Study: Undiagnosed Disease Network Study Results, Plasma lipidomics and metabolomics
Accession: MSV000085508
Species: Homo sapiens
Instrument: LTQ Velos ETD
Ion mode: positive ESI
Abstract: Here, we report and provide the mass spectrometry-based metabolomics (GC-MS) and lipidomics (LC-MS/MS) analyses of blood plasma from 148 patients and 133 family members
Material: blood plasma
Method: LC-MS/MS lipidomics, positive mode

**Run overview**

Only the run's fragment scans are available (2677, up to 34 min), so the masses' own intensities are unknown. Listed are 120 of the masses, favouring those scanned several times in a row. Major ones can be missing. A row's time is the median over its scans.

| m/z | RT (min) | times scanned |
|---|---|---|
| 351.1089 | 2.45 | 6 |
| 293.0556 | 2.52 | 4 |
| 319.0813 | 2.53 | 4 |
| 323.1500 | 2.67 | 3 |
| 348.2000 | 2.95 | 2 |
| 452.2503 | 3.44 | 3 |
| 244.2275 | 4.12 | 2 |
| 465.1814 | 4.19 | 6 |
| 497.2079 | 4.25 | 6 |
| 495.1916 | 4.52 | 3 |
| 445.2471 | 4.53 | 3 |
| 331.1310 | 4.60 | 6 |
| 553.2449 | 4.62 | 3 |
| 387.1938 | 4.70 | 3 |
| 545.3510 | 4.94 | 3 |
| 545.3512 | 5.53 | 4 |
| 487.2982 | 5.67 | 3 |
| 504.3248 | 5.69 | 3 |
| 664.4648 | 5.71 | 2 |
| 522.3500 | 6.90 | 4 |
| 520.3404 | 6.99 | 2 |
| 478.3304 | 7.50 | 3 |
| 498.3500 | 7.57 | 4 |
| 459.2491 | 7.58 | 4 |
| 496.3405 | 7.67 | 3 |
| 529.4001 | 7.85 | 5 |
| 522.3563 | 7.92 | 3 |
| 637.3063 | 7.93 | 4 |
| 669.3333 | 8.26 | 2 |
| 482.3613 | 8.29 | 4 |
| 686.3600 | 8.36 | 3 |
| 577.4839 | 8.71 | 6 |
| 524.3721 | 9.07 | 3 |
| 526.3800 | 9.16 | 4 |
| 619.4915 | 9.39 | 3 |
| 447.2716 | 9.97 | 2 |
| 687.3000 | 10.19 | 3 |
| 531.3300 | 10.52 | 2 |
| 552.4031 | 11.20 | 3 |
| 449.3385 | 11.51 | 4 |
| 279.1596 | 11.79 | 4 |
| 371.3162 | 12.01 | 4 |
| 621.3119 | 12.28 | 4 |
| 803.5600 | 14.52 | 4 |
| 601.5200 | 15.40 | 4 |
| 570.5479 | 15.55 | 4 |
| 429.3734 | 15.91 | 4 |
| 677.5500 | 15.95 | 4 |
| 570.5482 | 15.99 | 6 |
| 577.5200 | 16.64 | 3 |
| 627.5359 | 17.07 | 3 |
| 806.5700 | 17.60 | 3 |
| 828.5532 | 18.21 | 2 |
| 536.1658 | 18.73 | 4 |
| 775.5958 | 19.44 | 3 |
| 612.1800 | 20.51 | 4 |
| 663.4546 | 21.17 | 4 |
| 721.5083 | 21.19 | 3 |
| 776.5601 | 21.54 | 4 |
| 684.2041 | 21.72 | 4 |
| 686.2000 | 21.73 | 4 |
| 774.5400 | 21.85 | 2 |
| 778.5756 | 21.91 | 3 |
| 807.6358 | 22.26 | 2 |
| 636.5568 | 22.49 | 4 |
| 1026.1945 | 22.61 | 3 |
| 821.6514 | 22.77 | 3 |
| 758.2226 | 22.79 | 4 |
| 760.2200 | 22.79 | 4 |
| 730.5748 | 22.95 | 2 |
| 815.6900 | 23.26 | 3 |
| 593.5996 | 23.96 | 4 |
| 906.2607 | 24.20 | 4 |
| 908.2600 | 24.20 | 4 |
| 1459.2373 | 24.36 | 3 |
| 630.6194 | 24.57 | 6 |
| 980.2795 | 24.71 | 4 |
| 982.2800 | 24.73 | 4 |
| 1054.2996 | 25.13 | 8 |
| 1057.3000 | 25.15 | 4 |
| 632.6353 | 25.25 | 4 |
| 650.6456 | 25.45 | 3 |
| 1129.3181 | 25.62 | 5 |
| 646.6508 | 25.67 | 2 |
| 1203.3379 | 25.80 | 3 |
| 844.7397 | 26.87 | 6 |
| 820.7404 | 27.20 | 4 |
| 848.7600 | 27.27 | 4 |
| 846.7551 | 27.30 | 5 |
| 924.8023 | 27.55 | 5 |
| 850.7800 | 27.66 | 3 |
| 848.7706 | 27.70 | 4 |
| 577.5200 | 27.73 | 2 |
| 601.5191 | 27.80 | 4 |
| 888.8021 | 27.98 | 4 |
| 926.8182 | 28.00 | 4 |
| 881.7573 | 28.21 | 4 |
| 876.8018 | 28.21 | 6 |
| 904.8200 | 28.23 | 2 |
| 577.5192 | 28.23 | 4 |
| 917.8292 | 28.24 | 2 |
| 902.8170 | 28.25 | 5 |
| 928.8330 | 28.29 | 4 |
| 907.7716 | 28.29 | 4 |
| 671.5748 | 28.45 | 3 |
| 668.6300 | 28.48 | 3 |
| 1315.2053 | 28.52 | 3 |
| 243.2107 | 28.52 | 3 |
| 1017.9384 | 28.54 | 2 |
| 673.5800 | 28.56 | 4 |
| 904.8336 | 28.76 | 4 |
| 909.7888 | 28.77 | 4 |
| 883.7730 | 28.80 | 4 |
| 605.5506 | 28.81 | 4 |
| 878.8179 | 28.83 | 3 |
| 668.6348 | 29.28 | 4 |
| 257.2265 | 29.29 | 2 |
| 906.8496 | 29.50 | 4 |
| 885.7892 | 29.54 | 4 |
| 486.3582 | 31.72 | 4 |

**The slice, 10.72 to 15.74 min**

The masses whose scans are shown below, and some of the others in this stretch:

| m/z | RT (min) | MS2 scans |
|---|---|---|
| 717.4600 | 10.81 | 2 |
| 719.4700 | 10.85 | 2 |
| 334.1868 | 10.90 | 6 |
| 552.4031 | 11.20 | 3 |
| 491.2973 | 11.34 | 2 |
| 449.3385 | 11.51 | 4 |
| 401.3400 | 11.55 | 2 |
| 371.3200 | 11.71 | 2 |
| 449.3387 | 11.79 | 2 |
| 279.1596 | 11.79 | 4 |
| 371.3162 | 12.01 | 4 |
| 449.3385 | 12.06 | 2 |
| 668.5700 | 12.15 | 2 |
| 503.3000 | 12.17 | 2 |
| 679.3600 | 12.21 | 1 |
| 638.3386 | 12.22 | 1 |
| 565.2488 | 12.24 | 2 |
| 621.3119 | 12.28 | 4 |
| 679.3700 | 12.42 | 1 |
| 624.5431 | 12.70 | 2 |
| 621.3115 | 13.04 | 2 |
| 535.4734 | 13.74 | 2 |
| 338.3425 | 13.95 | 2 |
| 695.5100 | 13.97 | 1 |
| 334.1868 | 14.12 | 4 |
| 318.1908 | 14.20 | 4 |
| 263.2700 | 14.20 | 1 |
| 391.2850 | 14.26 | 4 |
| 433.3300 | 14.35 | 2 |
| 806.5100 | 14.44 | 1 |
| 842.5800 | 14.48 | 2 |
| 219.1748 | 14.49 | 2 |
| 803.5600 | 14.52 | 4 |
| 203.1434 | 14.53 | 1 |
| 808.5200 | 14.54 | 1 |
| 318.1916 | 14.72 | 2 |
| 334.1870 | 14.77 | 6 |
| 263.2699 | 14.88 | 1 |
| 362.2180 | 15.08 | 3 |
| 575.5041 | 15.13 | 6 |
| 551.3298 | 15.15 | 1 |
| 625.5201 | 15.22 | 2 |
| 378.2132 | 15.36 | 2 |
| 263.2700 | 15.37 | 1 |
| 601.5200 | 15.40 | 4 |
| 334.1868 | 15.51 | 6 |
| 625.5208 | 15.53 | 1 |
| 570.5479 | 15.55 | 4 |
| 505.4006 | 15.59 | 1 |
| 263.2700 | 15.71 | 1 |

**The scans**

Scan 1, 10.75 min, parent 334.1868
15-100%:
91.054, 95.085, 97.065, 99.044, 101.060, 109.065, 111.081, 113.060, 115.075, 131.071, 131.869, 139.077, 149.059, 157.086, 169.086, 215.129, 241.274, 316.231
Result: Best ion formula, uncertain: C15H28NO7+. The call may need more than this one scan. (p = 0.80).
Peak assignments:
  91.054 C7H7+
  95.085 C7H11+
  97.065 C6H9O+
  99.044 C5H7O2+
  101.060 C5H9O2+
  109.065 C7H9O+
  111.081 C7H11O+
  113.060 C6H9O2+
  115.075 C6H11O2+
  131.071 C6H11O3+
  157.086 C8H13O3+ (C7H15NO4 lost)
  169.086 C9H13O3+ (C6H15NO4 lost)
  215.129 C11H19O4+ (C4H9NO3 lost)

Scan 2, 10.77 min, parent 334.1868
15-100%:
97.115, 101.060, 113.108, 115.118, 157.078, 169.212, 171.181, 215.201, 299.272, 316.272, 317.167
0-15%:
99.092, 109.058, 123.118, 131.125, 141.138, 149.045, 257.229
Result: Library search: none. No formula scored well. By mass alone: 113.108 C6H13N2+, 101.060 C5H9O2+, 99.092 C5H11N2+.

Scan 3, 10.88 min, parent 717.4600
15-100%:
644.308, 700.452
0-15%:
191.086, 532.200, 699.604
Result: Best ion formula, uncertain: C42H61N4O6+. This scan alone may not settle the call.

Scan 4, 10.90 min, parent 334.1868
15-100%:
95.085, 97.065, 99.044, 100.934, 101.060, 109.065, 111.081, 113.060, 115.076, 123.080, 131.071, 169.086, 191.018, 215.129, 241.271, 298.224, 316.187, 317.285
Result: Best ion formula, uncertain: C15H28NO7+. The call may need more than this one scan. (p = 0.81).
Peak assignments:
  95.085 C7H11+
  97.065 C6H9O+
  99.044 C5H7O2+
  101.060 C5H9O2+
  109.065 C7H9O+
  111.081 C7H11O+
  113.060 C6H9O2+
  115.076 C6H11O2+
  123.080 C8H11O+
  131.071 C6H11O3+
  169.086 C9H13O3+ (C6H15NO4 lost)
  215.129 C11H19O4+ (C4H9NO3 lost)

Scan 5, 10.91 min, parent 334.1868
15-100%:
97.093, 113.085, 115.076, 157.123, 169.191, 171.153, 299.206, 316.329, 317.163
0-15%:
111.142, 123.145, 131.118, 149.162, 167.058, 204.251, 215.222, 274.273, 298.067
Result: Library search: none. No formula scored well. By mass alone: 157.123 C9H17O2+, 131.118 C6H15N2O+, 115.076 C6H11O2+.

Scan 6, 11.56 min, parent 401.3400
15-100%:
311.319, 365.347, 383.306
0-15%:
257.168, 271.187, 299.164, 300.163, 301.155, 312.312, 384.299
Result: The ion is C27H45O2+. This scan alone may not settle the call. Much of the strong signal is not assigned to this ion.

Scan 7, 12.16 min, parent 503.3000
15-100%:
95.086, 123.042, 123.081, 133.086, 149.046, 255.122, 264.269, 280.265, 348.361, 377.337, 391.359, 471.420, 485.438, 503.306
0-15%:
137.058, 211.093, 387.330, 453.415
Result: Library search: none. No formula scored well. By mass alone: 123.081 C8H11O+, 95.086 C7H11+.

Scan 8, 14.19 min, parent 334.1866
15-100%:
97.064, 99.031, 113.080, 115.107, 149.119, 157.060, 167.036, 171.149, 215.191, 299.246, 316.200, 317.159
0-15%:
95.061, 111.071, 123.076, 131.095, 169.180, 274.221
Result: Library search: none. No formula scored well. By mass alone: 157.060 C6H9N2O3+, 95.061 C5H7N2+.

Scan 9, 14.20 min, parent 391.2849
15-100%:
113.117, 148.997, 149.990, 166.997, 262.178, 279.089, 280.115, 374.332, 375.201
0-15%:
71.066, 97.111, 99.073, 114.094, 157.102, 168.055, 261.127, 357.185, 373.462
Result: Best ion formula, uncertain: C24H39O4+. This scan alone may not settle the call. Much of the strong signal is not assigned to this ion.

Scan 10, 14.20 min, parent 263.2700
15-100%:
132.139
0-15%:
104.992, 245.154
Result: Best ion formula, uncertain: C14H35N2O2+. (p = 0.74).
Peak assignments:
  132.139 C7H18NO+ (C7H17NO lost)

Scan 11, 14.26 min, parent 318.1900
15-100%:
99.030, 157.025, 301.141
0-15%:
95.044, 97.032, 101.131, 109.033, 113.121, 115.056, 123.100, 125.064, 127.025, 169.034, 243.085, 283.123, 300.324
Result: The ion is C15H28NO6+. This scan alone may not settle the call. Much of the strong signal is not assigned to this ion.

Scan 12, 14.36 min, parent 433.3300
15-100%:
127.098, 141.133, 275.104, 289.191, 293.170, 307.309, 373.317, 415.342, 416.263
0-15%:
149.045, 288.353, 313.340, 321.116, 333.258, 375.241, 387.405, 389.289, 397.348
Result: Best ion formula, uncertain: C27H45O4+. This scan alone may not settle the call. Much of the strong signal is not assigned to this ion.

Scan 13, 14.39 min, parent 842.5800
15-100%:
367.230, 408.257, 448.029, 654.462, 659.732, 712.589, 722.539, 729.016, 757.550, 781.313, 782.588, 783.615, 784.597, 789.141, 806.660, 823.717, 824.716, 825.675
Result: Best ion formula, uncertain: C50H76N5O6+. Another ion of the same compound would help confirm this.

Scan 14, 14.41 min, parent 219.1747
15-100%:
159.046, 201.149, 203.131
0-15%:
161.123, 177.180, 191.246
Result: Best ion formula, uncertain: C15H23O+. This scan alone may not settle the call. Much of the strong signal is not assigned to this ion.

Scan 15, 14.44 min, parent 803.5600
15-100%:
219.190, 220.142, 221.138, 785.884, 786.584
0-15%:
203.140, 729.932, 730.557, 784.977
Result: Best ion formula, uncertain: C48H73N4O6+. The selected precursor is its M+2 isotope peak.

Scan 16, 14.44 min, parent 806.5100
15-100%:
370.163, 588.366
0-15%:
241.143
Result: Likely formula C48H69N3O6 ([M+Na]+, ion C48H69N3NaO6+). This scan alone may not settle the call. (p = 0.75).
Peak assignments:
  370.163 C19H25NNaO5+
  588.366 C35H51NNaO5+

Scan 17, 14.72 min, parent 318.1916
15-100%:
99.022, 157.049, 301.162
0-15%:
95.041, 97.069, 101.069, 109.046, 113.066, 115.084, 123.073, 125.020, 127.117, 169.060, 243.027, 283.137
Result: The ion is C15H28NO6+. This scan alone may not settle the call.

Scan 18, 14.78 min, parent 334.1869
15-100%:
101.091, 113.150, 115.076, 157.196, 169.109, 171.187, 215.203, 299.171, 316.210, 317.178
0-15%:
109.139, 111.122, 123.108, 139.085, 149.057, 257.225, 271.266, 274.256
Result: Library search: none. No formula scored well. By mass alone: 115.076 C6H11O2+.

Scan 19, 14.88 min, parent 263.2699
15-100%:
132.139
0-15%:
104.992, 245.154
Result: Best ion formula, uncertain: C14H35N2O2+. (p = 0.74).
Peak assignments:
  132.139 C7H18NO+ (C7H17NO lost)

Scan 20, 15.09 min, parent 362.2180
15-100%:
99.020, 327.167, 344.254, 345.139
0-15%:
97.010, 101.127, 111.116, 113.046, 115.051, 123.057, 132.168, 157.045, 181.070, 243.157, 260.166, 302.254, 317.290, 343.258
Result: The ion is C17H32NO7+. This scan alone may not settle the call. Much of the strong signal is not assigned to this ion.

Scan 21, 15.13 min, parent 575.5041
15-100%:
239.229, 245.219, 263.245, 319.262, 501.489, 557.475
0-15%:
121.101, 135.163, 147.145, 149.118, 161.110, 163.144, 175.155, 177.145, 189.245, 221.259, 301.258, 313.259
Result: Best ion formula, uncertain: C37H67O4+.

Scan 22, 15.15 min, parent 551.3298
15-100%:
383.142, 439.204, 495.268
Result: Tentatively bis(2,4-ditert-butylphenyl) phenyl phosphate, CC(C)(C)c1ccc(OP(=O)(Oc2ccccc2)Oc2ccc(C(C)(C)C)cc2C(C)(C)C)c(C(C)(C)C)c1 (C34H47O4P, [M+H]+). (p = 0.55).
Candidates for C34H47O4P [M+H]+, with the chance of each:
  bis(2,4-ditert-butylphenyl) phenyl phosphate, CC(C)(C)c1ccc(OP(=O)(Oc2ccccc2)Oc2ccc(C(C)(C)C)cc2C(C)(C)C)c(C(C)(C)C)c1 55%
  not listed 45%
Peak assignments:
  383.142 C22H24O4P+ (C12H24 lost)
  439.204 C26H32O4P+ (C8H16 lost)
  495.268 C30H40O4P+ (C4H8 lost)

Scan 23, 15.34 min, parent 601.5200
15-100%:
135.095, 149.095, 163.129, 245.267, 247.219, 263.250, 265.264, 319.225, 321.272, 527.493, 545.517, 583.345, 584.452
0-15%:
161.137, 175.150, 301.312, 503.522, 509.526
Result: Best ion formula, uncertain: C39H69O4+.

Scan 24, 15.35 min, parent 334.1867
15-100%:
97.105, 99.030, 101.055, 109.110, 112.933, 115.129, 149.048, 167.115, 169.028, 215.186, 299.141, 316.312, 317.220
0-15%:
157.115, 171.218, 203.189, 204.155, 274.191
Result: Best ion formula, uncertain: C15H28NO7+. This scan alone may not settle the call. Much of the strong signal is not assigned to this ion.

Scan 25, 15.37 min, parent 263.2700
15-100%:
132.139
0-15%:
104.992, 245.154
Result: Best ion formula, uncertain: C14H35N2O2+. (p = 0.74).
Peak assignments:
  132.139 C7H18NO+ (C7H17NO lost)

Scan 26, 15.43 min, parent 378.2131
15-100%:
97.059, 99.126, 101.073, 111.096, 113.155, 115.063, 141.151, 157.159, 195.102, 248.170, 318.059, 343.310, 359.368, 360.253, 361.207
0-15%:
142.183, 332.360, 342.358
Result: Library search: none. No formula scored well. By mass alone: 157.159 C10H21O+.

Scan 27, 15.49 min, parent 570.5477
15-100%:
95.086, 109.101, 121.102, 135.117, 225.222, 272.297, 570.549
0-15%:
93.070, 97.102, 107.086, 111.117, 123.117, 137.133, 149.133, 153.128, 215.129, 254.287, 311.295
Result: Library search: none. No formula scored well. By mass alone: 153.128 C10H17O+, 149.133 C11H17+, 137.133 C10H17+, 135.117 C10H15+, 123.117 C9H15+, 121.102 C9H13+, 111.117 C8H15+, 109.101 C8H13+, 107.086 C8H11+, 97.102 C7H13+, 95.086 C7H11+, 93.070 C7H9+.

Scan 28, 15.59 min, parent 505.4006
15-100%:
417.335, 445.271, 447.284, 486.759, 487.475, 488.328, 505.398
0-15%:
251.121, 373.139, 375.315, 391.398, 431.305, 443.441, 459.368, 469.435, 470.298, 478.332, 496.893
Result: Best ion formula, uncertain: C30H53N2O4+. This scan alone may not settle the call.

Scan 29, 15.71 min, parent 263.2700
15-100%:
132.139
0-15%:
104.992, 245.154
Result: Best ion formula, uncertain: C14H35N2O2+. (p = 0.74).
Peak assignments:
  132.139 C7H18NO+ (C7H17NO lost)

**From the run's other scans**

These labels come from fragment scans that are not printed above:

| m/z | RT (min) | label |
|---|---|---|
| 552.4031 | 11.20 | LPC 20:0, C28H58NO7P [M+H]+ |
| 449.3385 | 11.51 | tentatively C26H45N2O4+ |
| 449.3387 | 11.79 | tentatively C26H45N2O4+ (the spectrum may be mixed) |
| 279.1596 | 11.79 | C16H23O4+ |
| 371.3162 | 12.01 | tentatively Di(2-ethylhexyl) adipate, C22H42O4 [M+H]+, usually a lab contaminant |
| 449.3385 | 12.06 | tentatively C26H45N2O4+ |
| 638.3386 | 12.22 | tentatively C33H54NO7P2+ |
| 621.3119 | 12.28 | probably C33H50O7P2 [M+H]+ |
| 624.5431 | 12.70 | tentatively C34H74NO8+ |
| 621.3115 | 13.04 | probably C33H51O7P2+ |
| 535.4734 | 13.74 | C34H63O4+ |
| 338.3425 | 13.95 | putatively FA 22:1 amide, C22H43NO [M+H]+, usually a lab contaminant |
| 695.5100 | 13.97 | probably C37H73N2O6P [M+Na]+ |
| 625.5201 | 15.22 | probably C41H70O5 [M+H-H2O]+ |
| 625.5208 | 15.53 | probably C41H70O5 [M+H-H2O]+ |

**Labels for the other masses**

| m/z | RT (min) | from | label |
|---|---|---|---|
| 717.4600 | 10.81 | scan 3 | tentatively C42H61N4O6+ |
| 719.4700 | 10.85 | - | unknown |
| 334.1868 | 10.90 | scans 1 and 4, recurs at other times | tentatively C15H28NO7+ (perhaps background, or a peak's tail) |
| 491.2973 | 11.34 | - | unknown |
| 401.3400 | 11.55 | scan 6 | probably C27H45O2+ (the spectrum may be mixed) |
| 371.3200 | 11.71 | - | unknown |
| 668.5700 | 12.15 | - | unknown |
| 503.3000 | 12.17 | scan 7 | unknown |
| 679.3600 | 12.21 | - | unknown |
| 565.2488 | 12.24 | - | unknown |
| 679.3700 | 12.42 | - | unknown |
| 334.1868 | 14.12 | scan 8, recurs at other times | unknown (perhaps background, or a peak's tail) |
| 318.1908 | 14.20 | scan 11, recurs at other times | probably C15H28NO6+ (the spectrum may be mixed) (perhaps background, or a peak's tail) |
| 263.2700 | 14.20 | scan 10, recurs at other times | tentatively C14H35N2O2+ (perhaps background, or a peak's tail) |
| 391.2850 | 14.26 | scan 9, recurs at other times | tentatively C24H39O4+ (the spectrum may be mixed) (perhaps background, or a peak's tail) |
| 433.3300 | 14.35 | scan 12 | tentatively C27H45O4+ (the spectrum may be mixed) |
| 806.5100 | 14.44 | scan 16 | probably C48H69N3O6 [M+Na]+ |
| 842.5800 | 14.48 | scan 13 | tentatively C50H76N5O6+ |
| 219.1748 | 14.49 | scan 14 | tentatively C15H23O+ (the spectrum may be mixed) |
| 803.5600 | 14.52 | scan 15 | perhaps an isotope peak of C48H73N4O6+ |
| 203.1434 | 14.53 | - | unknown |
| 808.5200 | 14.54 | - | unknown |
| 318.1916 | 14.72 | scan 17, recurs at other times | probably C15H28NO6+ (perhaps background, or a peak's tail) |
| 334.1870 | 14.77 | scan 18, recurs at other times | unknown (perhaps background, or a peak's tail) |
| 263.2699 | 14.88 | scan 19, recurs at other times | tentatively C14H35N2O2+ (perhaps background, or a peak's tail) |
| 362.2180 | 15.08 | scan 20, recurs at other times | probably C17H32NO7+ (the spectrum may be mixed) (perhaps background, or a peak's tail) |
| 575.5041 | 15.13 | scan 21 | tentatively C37H67O4+ |
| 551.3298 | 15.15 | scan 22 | tentatively bis(2,4-ditert-butylphenyl) phenyl phosphate, C34H47O4P [M+H]+, usually a lab contaminant |
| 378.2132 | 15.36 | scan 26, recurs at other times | unknown (perhaps background, or a peak's tail) |
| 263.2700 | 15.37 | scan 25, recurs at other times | tentatively C14H35N2O2+ (perhaps background, or a peak's tail) |
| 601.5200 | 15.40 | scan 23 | tentatively C39H69O4+ |
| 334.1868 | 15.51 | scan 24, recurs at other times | tentatively C15H28NO7+ (the spectrum may be mixed) (perhaps background, or a peak's tail) |
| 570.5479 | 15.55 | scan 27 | unknown |
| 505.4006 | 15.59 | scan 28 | tentatively C30H53N2O4+ |
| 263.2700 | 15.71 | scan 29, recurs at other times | tentatively C14H35N2O2+ (perhaps background, or a peak's tail) |